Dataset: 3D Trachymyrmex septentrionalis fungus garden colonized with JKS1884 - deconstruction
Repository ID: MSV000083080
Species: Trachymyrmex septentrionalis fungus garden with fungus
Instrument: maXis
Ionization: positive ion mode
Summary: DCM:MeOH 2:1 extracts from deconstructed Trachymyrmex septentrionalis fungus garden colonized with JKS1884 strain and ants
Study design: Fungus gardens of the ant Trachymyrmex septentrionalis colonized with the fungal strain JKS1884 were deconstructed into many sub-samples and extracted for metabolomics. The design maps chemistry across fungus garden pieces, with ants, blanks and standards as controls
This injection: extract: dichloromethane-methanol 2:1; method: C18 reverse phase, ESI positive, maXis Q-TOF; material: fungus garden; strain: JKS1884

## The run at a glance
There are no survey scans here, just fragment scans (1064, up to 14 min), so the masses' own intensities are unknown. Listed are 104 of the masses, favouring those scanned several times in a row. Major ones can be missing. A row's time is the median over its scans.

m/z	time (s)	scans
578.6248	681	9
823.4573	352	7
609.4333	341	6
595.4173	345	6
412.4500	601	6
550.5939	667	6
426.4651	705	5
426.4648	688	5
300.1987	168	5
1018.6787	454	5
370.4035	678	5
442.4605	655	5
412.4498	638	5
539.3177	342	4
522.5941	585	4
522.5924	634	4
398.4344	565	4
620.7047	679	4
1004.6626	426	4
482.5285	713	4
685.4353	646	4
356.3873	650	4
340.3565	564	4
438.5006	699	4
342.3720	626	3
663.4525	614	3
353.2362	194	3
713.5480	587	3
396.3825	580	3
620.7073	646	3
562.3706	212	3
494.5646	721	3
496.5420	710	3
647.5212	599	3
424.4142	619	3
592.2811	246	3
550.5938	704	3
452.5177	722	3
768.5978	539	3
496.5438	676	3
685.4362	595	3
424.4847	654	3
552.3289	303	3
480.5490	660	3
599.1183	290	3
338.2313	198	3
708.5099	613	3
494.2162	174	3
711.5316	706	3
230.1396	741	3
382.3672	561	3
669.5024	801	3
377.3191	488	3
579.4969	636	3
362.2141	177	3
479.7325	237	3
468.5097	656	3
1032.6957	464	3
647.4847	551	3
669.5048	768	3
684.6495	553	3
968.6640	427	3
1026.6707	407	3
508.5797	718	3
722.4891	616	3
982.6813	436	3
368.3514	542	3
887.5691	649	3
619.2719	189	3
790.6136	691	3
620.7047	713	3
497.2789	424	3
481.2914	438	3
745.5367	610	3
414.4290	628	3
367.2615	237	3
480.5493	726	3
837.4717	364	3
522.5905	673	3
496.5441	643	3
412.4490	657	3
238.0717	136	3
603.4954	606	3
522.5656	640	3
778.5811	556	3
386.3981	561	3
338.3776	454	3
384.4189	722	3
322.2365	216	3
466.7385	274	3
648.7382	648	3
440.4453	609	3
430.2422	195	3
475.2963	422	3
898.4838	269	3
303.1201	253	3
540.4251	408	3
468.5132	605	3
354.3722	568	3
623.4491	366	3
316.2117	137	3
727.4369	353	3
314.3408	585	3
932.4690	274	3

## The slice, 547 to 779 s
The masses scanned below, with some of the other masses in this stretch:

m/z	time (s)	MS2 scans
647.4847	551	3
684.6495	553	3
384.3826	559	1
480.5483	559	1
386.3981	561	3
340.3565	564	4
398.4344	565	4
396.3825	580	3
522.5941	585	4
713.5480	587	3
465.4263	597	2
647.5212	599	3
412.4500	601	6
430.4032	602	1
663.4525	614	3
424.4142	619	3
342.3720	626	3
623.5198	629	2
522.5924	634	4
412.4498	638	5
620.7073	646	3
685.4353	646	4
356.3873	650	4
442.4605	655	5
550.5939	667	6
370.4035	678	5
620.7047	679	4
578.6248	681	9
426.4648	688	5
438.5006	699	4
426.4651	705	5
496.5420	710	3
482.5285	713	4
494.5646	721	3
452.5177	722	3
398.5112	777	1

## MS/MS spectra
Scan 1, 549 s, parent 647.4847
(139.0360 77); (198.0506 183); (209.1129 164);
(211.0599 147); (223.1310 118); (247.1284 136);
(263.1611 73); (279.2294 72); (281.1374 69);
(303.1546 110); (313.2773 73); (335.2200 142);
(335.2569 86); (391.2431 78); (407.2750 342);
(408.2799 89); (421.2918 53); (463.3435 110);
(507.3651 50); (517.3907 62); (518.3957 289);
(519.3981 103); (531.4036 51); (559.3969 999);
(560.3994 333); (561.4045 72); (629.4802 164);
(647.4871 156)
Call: Ion formula probably C37H68NaO7+.
Assigned peaks:
- 139.0360 = C5H8NaO3+
- 211.0599 = C10H11O5+
- 223.1310 = C11H20NaO3+
- 263.1611 = C14H24NaO3+
- 279.2294 = C16H32NaO2+
- 335.2200 = C18H32NaO4+
- 421.2918 = C23H42NaO5+
- 463.3435 = C28H47O5+
- 507.3651 = C28H52NaO6+
- 531.4036 = C31H56NaO5+
- 559.3969 = C32H56NaO6+
- 647.4871 = C37H68NaO7+ (precursor)

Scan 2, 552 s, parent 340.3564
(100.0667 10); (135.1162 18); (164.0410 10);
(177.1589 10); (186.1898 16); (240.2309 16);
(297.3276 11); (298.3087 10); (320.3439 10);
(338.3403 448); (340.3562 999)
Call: Ion formula probably C22H46NO+. A better scan would help confirm this.

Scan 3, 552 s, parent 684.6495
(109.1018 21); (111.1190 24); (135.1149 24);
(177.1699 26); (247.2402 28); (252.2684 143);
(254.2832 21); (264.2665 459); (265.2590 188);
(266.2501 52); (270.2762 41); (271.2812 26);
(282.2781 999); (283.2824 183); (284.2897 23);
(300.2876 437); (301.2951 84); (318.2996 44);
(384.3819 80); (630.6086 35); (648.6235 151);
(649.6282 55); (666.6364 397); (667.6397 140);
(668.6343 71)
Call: Ion formula probably C42H86NO5+. A better scan would help confirm this.

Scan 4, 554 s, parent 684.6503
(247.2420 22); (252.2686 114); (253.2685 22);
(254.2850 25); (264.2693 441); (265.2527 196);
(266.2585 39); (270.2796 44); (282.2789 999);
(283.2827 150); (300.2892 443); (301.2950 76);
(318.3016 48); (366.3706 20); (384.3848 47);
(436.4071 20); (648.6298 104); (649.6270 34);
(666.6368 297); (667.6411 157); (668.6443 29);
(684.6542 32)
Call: A weak lead: Cer 42:0;O4, C42H85NO5, [M+H]+. Confidence 0.53.
Assigned peaks:
- 252.2686 = C17H34N+
- 264.2693 = C18H34N+
- 265.2527 = C18H33O+
- 270.2796 = C17H36NO+
- 282.2789 = C18H36NO+
- 300.2892 = C18H38NO2+
- 318.3016 = C18H40NO3+
- 384.3848 = C24H50NO2+
- 648.6298 = C42H82NO3+
- 684.6542 = C42H86NO5+ (precursor)

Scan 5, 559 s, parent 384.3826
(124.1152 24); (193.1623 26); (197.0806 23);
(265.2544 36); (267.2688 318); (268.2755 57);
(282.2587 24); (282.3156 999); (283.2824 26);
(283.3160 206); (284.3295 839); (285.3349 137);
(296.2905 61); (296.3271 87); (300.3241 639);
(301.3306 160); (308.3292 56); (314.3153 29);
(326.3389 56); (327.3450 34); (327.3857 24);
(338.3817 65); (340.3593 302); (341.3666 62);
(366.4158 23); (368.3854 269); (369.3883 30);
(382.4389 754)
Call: Ion formula probably C24H50NO2+. A better scan would help confirm this.

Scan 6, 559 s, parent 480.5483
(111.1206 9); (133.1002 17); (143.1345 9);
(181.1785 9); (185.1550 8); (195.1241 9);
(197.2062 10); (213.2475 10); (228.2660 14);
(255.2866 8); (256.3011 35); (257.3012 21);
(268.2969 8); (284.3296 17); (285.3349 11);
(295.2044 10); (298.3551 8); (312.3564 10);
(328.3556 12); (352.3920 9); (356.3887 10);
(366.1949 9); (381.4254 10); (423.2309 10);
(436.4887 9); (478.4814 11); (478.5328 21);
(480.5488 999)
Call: Ion formula probably C33H70N+.

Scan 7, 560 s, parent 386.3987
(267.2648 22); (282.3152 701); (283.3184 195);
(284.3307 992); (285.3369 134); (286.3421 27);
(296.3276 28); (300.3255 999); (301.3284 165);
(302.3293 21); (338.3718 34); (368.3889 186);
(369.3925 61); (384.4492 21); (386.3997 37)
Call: Likely formula C24H51NO2 ([M+H]+, ion C24H52NO2+). Confidence 0.72.
Assigned peaks:
- 282.3152 = C19H40N+
- 284.3307 = C19H42N+
- 300.3255 = C19H42NO+
- 368.3889 = C24H50NO+
- 386.3997 = C24H52NO2+ (precursor)

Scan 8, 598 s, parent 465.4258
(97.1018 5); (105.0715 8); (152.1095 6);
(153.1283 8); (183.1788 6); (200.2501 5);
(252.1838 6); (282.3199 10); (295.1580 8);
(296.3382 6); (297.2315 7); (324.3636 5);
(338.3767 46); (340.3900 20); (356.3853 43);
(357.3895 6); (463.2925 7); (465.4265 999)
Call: Low-mass fragments fit 153.1283 C10H17O+, 97.1018 C7H13+. Formula: undetermined. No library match.

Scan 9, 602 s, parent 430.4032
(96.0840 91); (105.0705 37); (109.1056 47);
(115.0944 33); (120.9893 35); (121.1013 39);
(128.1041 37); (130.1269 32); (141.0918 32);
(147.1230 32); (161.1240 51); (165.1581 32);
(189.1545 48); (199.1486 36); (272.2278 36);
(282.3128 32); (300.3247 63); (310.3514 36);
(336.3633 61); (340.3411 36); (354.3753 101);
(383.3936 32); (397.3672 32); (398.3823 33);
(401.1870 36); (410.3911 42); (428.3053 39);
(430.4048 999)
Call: Ion formula probably C29H52NO+.

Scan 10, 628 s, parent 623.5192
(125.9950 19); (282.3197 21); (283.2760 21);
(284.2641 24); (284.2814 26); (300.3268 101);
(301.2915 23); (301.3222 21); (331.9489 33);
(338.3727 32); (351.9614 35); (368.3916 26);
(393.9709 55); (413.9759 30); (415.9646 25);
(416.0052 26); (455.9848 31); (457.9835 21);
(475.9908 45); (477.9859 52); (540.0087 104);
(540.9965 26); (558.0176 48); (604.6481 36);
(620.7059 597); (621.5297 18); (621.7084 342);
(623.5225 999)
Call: Reads as inorganic or metal-containing ion. A better scan would help confirm this. Confidence 0.78.

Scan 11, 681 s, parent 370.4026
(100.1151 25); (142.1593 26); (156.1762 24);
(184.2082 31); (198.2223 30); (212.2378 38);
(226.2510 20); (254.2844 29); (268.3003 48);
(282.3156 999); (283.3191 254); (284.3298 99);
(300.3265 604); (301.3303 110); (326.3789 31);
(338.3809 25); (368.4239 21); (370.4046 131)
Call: Composition C24H52NO+; not identified further. Confidence 0.99.
Assigned peaks:
- 268.3003 = C18H38N+
- 282.3156 = C19H40N+
- 300.3265 = C19H42NO+
- 370.4046 = C24H52NO+ (precursor)

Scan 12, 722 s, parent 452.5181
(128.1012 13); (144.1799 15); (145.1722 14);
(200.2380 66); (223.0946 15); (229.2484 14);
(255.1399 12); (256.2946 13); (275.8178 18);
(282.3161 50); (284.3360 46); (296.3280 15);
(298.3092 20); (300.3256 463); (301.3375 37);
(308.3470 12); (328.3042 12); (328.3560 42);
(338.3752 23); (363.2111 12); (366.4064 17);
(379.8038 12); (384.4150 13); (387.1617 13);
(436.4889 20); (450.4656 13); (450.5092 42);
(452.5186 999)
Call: Ion formula probably C31H66N+.

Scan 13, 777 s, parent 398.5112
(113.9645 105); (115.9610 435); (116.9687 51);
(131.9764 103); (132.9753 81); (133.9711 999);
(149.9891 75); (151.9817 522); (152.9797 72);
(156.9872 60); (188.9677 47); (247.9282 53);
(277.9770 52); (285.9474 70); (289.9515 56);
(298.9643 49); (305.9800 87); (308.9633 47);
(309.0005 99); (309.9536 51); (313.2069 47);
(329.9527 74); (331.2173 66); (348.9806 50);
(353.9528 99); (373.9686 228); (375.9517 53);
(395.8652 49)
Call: Reads as inorganic or metal-containing ion. Confidence 0.80.

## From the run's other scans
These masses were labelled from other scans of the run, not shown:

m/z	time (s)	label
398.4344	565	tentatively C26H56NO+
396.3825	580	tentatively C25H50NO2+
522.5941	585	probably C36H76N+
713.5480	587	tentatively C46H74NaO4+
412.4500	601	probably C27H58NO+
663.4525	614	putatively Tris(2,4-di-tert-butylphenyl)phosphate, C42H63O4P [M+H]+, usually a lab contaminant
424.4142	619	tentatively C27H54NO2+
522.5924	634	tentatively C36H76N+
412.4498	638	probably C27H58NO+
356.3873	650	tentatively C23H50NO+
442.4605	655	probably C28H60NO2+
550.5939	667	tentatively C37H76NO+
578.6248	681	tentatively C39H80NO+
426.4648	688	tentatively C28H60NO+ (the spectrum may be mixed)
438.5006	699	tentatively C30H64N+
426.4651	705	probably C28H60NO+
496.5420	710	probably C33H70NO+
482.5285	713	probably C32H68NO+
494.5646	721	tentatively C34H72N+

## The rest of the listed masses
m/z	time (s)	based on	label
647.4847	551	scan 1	tentatively C37H68NaO7+
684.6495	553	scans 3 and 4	tentatively Cer 42:0;O4, C42H85NO5 [M+H]+
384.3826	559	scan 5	tentatively C24H50NO2+
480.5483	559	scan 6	tentatively C33H70N+
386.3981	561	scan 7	probably C24H51NO2 [M+H]+
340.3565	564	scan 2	tentatively C22H46NO+
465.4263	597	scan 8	unlabelled
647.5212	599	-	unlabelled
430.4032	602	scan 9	tentatively C29H52NO+
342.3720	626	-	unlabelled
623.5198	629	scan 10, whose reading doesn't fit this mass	unlabelled
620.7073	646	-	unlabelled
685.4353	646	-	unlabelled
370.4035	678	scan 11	C24H52NO+
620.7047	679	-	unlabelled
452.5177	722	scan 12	tentatively C31H66N+
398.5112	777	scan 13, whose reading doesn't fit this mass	unlabelled